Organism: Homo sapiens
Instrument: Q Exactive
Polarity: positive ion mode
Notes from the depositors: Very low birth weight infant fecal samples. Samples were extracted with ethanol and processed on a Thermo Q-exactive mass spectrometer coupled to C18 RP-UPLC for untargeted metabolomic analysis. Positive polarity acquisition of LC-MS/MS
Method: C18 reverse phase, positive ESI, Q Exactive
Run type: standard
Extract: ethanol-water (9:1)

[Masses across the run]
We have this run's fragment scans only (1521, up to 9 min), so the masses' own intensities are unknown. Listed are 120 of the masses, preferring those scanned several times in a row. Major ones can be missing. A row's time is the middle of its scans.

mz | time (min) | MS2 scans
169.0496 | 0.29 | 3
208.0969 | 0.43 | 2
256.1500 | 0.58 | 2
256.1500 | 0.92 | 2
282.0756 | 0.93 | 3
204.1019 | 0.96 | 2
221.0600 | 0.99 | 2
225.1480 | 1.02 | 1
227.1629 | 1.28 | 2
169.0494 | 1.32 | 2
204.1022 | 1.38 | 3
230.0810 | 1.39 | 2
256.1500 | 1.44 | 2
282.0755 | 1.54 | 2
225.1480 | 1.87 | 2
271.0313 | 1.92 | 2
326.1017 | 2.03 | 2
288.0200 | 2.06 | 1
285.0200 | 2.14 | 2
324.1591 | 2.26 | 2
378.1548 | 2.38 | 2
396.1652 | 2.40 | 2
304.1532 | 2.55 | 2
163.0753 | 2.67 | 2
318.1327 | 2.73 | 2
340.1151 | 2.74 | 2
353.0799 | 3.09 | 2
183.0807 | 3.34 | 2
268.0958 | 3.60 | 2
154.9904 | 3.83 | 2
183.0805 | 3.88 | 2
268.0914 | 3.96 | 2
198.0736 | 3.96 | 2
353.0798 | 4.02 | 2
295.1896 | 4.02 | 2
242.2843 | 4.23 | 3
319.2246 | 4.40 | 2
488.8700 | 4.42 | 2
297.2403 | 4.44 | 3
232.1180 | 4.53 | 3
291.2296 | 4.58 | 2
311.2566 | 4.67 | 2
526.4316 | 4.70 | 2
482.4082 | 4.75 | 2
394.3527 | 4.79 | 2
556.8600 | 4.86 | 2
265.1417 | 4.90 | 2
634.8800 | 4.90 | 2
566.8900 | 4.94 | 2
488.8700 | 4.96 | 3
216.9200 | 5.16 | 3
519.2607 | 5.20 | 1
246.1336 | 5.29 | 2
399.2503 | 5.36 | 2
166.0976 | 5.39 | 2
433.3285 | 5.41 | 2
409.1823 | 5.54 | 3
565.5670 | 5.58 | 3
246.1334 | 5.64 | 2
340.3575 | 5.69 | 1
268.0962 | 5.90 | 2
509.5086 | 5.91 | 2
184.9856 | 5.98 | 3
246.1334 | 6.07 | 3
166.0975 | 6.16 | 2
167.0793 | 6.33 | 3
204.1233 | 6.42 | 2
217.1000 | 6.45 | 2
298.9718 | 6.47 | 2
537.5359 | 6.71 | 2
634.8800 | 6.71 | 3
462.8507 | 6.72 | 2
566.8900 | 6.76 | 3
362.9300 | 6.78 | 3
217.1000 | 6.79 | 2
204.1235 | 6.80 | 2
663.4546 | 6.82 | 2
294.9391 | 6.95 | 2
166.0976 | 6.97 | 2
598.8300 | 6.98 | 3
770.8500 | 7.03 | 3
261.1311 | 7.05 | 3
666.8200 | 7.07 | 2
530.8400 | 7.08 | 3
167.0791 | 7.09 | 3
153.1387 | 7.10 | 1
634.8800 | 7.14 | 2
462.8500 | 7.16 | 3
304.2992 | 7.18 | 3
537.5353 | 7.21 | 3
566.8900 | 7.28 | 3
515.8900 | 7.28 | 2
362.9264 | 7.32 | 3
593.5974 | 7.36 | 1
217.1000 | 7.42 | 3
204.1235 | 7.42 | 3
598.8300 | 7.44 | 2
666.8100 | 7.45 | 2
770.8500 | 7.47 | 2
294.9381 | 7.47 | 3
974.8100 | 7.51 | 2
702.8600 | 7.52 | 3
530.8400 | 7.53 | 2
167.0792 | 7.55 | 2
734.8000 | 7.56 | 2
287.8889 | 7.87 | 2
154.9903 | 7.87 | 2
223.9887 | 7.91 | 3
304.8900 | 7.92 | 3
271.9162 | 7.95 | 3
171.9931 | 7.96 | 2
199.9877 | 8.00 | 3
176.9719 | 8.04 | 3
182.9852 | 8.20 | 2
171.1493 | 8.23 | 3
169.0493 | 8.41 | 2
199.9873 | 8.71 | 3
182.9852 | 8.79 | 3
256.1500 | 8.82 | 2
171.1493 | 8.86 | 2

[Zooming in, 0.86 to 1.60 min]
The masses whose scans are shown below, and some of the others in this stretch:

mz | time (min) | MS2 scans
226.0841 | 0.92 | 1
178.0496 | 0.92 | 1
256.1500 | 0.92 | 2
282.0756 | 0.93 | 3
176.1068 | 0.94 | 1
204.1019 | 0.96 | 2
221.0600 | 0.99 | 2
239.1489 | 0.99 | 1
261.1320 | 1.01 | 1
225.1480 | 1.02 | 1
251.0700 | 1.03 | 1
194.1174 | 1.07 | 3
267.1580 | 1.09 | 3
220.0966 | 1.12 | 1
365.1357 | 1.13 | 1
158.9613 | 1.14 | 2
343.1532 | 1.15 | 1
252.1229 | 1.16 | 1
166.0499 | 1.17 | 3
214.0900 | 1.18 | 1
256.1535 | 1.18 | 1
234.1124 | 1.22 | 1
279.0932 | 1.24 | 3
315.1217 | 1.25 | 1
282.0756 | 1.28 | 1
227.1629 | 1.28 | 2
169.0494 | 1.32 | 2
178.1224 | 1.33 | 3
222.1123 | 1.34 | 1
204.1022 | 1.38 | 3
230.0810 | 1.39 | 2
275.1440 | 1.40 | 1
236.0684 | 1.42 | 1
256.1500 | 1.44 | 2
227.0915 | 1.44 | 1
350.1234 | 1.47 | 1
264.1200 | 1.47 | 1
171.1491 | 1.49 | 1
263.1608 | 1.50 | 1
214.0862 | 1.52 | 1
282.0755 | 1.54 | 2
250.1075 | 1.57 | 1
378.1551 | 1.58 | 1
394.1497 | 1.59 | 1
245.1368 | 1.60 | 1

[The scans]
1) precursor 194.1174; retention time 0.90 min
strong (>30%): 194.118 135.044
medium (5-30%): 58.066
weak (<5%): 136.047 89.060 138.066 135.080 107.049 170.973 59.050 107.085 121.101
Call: [M]+ of C11H16NO2; a weak lead is (4-carboxyphenyl)methyl-trimethylazanium, C[N+](C)(C)Cc1ccc(C(=O)O)cc1 or something close to it. Estimated probability 0.52.
Peak assignments: 58.066 = C3H8N+ | 135.044 = C8H7O2+ (C3H9N lost) | 135.080 = C9H11O+ (C2H5NO lost) | 194.118 = precursor
Possible structures for C11H16NO2 [M]+ (probability): (4-carboxyphenyl)methyl-trimethylazanium, C[N+](C)(C)Cc1ccc(C(=O)O)cc1 39% | (3-carboxyphenyl)methyl-trimethylazanium, C[N+](C)(C)Cc1cccc(C(=O)O)c1 6% | not listed 55%

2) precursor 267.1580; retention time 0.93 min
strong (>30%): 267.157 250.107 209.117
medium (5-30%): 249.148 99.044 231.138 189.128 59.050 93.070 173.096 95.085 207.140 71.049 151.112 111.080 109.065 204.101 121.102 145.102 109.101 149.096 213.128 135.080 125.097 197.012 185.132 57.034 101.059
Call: Best ion formula, uncertain: C15H23O4+. Estimated probability 0.84.
Peak assignments: 57.034 = C3H5O+ | 59.050 = C3H7O+ | 71.049 = C4H7O+ | 93.070 = C7H9+ | 95.085 = C7H11+ | 99.044 = C5H7O2+ | 101.059 = C5H9O2+ | 109.065 = C7H9O+ | 109.101 = C8H13+ | 111.080 = C7H11O+ | 121.102 = C9H13+ | 125.097 = C8H13O+ | 135.080 = C9H11O+ | 145.102 = C11H13+ | 149.096 = C10H13O+ | 151.112 = C10H15O+ | 173.096 = C12H13O+ | 185.132 = C14H17+ | 189.128 = C13H17O+ (C2H6O3 lost) | 209.117 = C12H17O3+ (C3H6O lost) | 213.128 = C15H17O+ (3 H2O lost) | 231.138 = C15H19O2+ (2 H2O lost) | 249.148 = C15H21O3+ (H2O lost) | 267.157 = precursor

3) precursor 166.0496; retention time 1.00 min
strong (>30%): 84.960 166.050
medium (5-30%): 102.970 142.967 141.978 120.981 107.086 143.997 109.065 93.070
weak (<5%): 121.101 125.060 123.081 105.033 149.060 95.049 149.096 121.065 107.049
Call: Best ion formula, uncertain: C8H8NO3+. This spectrum alone may not be enough to confirm it. Much of the strong signal is not assigned to this ion.

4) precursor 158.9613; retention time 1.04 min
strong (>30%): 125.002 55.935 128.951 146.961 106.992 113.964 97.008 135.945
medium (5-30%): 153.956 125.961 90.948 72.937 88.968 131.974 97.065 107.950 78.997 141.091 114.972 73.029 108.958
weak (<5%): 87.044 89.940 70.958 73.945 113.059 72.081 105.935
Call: Reads as salt cluster ion. Estimated probability 0.80.

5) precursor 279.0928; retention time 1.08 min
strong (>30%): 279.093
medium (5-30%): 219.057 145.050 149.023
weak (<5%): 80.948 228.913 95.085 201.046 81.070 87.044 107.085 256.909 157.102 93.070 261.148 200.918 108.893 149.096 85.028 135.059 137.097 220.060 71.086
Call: Composition C18H16OP+; not identified further. This scan alone may not settle the call.

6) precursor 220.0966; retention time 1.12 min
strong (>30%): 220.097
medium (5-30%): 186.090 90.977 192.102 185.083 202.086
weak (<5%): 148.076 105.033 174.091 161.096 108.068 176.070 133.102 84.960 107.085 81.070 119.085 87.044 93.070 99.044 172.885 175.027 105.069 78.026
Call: Composition C12H14NO3+; not identified further.

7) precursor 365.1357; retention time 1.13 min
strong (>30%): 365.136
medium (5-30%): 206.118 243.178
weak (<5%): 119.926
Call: Best ion formula, uncertain: C20H22NaO5+. This scan alone may not settle the call.

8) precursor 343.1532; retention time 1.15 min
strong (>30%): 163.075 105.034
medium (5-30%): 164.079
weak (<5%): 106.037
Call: Tentatively Di(propylene glycol) dibenzoate, CC(COCC(C)OC(=O)c1ccccc1)OC(=O)c1ccccc1 (C20H22O5, [M+H]+). Estimated probability 0.61. Likely class: Benzene and substituted derivatives.
Peak assignments: 105.034 = C7H5O+ | 163.075 = C10H11O2+
Possible structures for C20H22O5 [M+H]+ (probability): Di(propylene glycol) dibenzoate, CC(COCC(C)OC(=O)c1ccccc1)OC(=O)c1ccccc1 61% | 2-(2-benzoyloxypropoxy)propyl benzoate, CC(COC(=O)c1ccccc1)OCC(C)OC(=O)c1ccccc1 11% | 3-(3-benzoyloxypropoxy)propyl benzoate, O=C(OCCCOCCCOC(=O)c1ccccc1)c1ccccc1 10% | 2-(1-benzoyloxypropan-2-yloxy)propyl benzoate, CC(COC(=O)c1ccccc1)OC(C)COC(=O)c1ccccc1 9% | not listed 9%

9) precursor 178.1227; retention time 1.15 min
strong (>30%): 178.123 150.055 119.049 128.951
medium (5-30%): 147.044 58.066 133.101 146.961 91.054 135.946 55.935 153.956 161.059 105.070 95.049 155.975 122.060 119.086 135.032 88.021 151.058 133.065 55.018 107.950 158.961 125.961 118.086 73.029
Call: Ion C11H16NO+, likely [M+H]+ of C11H15NO; structure open.

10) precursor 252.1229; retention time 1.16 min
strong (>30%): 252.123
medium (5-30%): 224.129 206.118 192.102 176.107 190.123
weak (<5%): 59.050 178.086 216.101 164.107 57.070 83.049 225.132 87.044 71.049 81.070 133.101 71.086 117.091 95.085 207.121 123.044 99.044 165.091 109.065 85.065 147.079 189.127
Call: Ion C13H18NO4+, likely [M+H]+ of C13H17NO4; structure open. Estimated probability 0.83.
Peak assignments: 57.070 = C4H9+ | 59.050 = C3H7O+ | 71.049 = C4H7O+ | 71.086 = C5H11+ | 81.070 = C6H9+ | 83.049 = C5H7O+ | 85.065 = C5H9O+ | 87.044 = C4H7O2+ | 95.085 = C7H11+ | 99.044 = C5H7O2+ | 109.065 = C7H9O+ | 117.091 = C6H13O2+ | 123.044 = C7H7O2+ | 133.101 = C10H13+ | 147.079 = C10H11O+ | 164.107 = C10H14NO+ (C3H4O3 lost) | 165.091 = C10H13O2+ (C3H5NO2 lost) | 176.107 = C11H14NO+ (C2H4O3 lost) | 178.086 = C10H12NO2+ (C3H6O2 lost) | 190.123 = C12H16NO+ (CH2O3 lost) | 192.102 = C11H14NO2+ (C2H4O2 lost) | 206.118 = C12H16NO2+ (CH2O2 lost) | 216.101 = C13H14NO2+ (2 H2O lost) | 224.129 = C12H18NO3+ (CO lost) | 252.123 = precursor

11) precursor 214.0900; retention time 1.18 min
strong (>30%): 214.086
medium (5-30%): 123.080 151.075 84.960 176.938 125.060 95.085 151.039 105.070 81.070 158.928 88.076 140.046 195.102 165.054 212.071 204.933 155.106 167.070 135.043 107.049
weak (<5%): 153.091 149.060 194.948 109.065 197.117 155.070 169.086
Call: Fragments with one fitting formula: 105.070 C8H9+, 95.085 C7H11+, 88.076 C4H10NO+, 81.070 C6H9+. No formula scored well. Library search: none.

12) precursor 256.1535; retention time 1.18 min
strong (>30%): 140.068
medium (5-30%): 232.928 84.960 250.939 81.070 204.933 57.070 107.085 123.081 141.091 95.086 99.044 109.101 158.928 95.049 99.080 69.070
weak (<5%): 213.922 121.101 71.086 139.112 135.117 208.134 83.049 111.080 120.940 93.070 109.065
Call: Best ion formula, uncertain: C13H22NO4+. This spectrum alone may not be enough to confirm it. Much of the strong signal is not assigned to this ion.

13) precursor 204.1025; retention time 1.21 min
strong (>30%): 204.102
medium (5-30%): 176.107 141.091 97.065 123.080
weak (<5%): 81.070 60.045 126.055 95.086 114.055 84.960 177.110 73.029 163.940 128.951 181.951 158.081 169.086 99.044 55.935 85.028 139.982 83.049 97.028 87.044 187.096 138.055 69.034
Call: Best ion formula, uncertain: C12H14NO2+. Estimated probability 0.78.
Peak assignments: 60.045 = C2H6NO+ | 69.034 = C4H5O+ | 73.029 = C3H5O2+ | 81.070 = C6H9+ | 83.049 = C5H7O+ | 85.028 = C4H5O2+ | 87.044 = C4H7O2+ | 95.086 = C7H11+ | 97.028 = C5H5O2+ | 97.065 = C6H9O+ | 99.044 = C5H7O2+ | 114.055 = C5H8NO2+ (C7H6 lost) | 123.080 = C8H11O+ (C4H3NO lost) | 126.055 = C6H8NO2+ (C6H6 lost) | 138.055 = C7H8NO2+ (C5H6 lost) | 176.107 = C11H14NO+ (CO lost) | 204.102 = precursor

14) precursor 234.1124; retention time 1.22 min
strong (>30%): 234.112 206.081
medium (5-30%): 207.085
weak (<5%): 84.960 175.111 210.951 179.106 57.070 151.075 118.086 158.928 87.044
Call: Best ion formula, uncertain: C13H16NO3+. This scan alone may not settle the call. Estimated probability 0.74.
Peak assignments: 175.111 = C12H15O+ (CHNO2 lost) | 179.106 = C11H15O2+ (C2HNO lost) | 206.081 = C11H12NO3+ (C2H4 lost) | 234.112 = precursor

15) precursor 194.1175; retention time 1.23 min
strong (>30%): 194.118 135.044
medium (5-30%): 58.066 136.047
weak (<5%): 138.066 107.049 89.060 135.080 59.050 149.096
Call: [M]+ of C11H16NO2; a weak lead is (4-carboxyphenyl)methyl-trimethylazanium, C[N+](C)(C)Cc1ccc(C(=O)O)cc1 or something close to it. Estimated probability 0.52.
Peak assignments: 58.066 = C3H8N+ | 107.049 = C7H7O+ (C4H9NO lost) | 135.044 = C8H7O2+ (C3H9N lost) | 135.080 = C9H11O+ (C2H5NO lost) | 194.118 = precursor
Possible structures for C11H16NO2 [M]+ (probability): (4-carboxyphenyl)methyl-trimethylazanium, C[N+](C)(C)Cc1ccc(C(=O)O)cc1 39% | (3-carboxyphenyl)methyl-trimethylazanium, C[N+](C)(C)Cc1cccc(C(=O)O)c1 6% | not listed 55%

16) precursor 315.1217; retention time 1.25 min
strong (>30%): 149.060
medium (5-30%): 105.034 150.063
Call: Likely Diethylene glycol dibenzoate, O=C(OCCOCCOC(=O)c1ccccc1)c1ccccc1 (C18H18O5, [M+H]+). Estimated probability 0.84.
Peak assignments: 105.034 = C7H5O+ benzoyl | 149.060 = C9H9O2+
Possible structures for C18H18O5 [M+H]+ (probability): Diethylene glycol dibenzoate, O=C(OCCOCCOC(=O)c1ccccc1)c1ccccc1 84% | not listed 16%

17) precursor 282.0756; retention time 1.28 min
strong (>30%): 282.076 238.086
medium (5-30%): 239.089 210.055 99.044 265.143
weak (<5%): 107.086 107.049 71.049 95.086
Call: Ion C16H12NO4+, likely [M+H]+ of C16H11NO4; structure open. Estimated probability 0.77.
Peak assignments: 210.055 = C13H8NO2+ (C3H4O2 lost) | 238.086 = C15H12NO2+ (CO2 lost) | 282.076 = precursor

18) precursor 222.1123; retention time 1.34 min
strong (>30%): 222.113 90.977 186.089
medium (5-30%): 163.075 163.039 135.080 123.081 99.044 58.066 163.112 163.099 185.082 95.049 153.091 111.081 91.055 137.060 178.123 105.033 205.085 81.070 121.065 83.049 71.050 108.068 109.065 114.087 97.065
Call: Ion C12H16NO3+, likely [M+H]+ of C12H15NO3; structure open. Estimated probability 0.84.
Peak assignments: 58.066 = C3H8N+ | 71.050 = C4H7O+ | 81.070 = C6H9+ | 83.049 = C5H7O+ | 91.055 = C7H7+ | 95.049 = C6H7O+ | 97.065 = C6H9O+ | 99.044 = C5H7O2+ | 105.033 = C7H5O+ | 109.065 = C7H9O+ | 111.081 = C7H11O+ | 121.065 = C8H9O+ | 123.081 = C8H11O+ (C4H5NO2 lost) | 135.080 = C9H11O+ (C3H5NO2 lost) | 137.060 = C8H9O2+ (C4H7NO lost) | 153.091 = C9H13O2+ (C3H3NO lost) | 163.039 = C9H7O3+ (C3H9N lost) | 163.075 = C10H11O2+ (C2H5NO lost) | 163.099 = C10H13NO+• | 163.112 = C11H15O+ (CHNO2 lost) | 178.123 = C11H16NO+ (CO2 lost) | 205.085 = C12H13O3+ (NH3 lost) | 222.113 = precursor
Possible structures for C12H15NO3 [M+H]+ (probability): Metaxalone, Cc1cc(C)cc(OCC2CN=C(O)O2)c1 34% | not listed 66%

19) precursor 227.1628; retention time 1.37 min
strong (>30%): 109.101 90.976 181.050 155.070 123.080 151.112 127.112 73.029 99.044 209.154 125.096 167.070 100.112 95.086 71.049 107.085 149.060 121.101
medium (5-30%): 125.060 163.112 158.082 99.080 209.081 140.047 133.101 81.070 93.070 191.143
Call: Ion C13H23O3+, likely [M+H]+ of C13H22O3; structure open. This scan alone may not settle the call. Estimated probability 0.77.
Peak assignments: 71.049 = C4H7O+ | 73.029 = C3H5O2+ | 81.070 = C6H9+ | 93.070 = C7H9+ | 95.086 = C7H11+ | 99.044 = C5H7O2+ | 99.080 = C6H11O+ | 107.085 = C8H11+ | 109.101 = C8H13+ | 121.101 = C9H13+ | 123.080 = C8H11O+ | 125.060 = C7H9O2+ | 125.096 = C8H13O+ | 127.112 = C8H15O+ | 133.101 = C10H13+ | 151.112 = C10H15O+ (C3H8O2 lost) | 155.070 = C8H11O3+ (C5H12 lost) | 163.112 = C11H15O+ | 191.143 = C13H19O+ (2 H2O lost) | 209.154 = C13H21O2+ (H2O lost)

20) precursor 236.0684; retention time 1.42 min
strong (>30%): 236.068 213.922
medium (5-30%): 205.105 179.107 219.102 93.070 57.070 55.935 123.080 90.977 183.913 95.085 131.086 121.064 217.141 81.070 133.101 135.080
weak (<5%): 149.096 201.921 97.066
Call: Best ion formula, uncertain: C13H11NNaO2+. Another ion of the same compound would help confirm this.

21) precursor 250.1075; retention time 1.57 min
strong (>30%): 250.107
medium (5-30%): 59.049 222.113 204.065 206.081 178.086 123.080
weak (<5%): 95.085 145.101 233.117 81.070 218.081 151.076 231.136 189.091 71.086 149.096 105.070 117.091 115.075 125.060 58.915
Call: Ion C13H16NO4+, likely [M+H]+ of C13H15NO4; structure open. Estimated probability 0.74.
Peak assignments: 59.049 = C3H7O+ | 71.086 = C5H11+ | 81.070 = C6H9+ | 95.085 = C7H11+ | 105.070 = C8H9+ | 115.075 = C6H11O2+ | 123.080 = C8H11O+ | 125.060 = C7H9O2+ | 145.101 = C11H13+ | 149.096 = C10H13O+ | 151.076 = C9H11O2+ (C4H5NO2 lost) | 178.086 = C10H12NO2+ (C3H4O2 lost) | 189.091 = C12H13O2+ (CH3NO2 lost) | 204.065 = C11H10NO3+ (C2H6O lost) | 206.081 = C11H12NO3+ (C2H4O lost) | 218.081 = C12H12NO3+ (CH4O lost) | 222.113 = C12H16NO3+ (CO lost) | 250.107 = precursor

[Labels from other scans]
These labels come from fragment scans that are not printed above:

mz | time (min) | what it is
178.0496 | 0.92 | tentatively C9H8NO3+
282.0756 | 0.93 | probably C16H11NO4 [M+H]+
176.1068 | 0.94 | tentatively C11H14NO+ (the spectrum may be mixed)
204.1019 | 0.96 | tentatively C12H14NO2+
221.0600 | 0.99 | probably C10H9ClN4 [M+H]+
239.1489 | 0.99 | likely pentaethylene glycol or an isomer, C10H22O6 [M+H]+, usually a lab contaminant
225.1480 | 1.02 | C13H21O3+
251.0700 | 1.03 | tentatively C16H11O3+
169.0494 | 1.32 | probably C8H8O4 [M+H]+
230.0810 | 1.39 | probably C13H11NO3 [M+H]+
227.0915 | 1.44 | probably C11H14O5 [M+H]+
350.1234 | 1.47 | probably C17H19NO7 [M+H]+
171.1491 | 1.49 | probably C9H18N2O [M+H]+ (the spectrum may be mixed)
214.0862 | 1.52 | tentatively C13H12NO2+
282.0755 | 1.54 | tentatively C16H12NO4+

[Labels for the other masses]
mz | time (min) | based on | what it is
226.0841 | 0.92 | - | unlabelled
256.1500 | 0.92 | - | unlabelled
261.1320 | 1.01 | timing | probably [M+Na]+ of the molecule that gives 239.1489 (likely pentaethylene glycol or an isomer), usually a lab contaminant
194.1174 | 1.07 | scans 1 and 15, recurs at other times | tentatively (4-carboxyphenyl)methyl-trimethylazanium or an isomer, C11H16NO2 [M]+, usually a lab contaminant (perhaps background, or a peak's tail)
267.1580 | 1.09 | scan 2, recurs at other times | tentatively C15H23O4+ (perhaps background, or a peak's tail)
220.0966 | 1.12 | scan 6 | probably C12H14NO3+
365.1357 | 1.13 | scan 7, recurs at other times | tentatively C20H22NaO5+ (perhaps background, or a peak's tail)
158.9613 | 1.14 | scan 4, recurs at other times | probably a salt cluster ion (perhaps background, or a peak's tail)
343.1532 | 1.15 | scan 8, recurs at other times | tentatively Di(propylene glycol) dibenzoate, C20H22O5 [M+H]+, usually a lab contaminant (perhaps background, or a peak's tail)
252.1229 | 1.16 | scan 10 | probably C13H17NO4 [M+H]+
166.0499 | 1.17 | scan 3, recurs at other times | tentatively C8H8NO3+ (the spectrum may be mixed) (perhaps background, or a peak's tail)
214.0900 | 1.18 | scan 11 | unlabelled
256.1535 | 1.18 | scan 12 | tentatively C13H22NO4+ (the spectrum may be mixed)
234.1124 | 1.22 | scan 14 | tentatively C13H16NO3+
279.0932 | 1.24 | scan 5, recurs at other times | probably C18H16OP+ (perhaps background, or a peak's tail)
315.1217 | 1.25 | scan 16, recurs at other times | likely Diethylene glycol dibenzoate, C18H18O5 [M+H]+, usually a lab contaminant (perhaps background, or a peak's tail)
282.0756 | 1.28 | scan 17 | probably C16H11NO4 [M+H]+
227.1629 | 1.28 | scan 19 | probably C13H22O3 [M+H]+
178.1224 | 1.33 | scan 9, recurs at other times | probably C11H15NO [M+H]+ (perhaps background, or a peak's tail)
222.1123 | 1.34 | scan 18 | probably C12H15NO3 [M+H]+
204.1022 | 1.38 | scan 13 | tentatively C12H14NO2+
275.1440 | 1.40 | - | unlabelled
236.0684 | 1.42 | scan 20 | tentatively C13H11NNaO2+
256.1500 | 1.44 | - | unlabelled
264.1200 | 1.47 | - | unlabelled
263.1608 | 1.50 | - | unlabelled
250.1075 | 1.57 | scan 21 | probably C13H15NO4 [M+H]+
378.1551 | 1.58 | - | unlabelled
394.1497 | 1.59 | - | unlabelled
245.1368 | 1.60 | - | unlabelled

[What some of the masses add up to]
- At 0.99 min, 2 masses probably come from one molecule, likely pentaethylene glycol or an isomer (C10H22O6), usually a lab contaminant: 239.1489 [M+H]+ and 261.1320 [M+Na]+.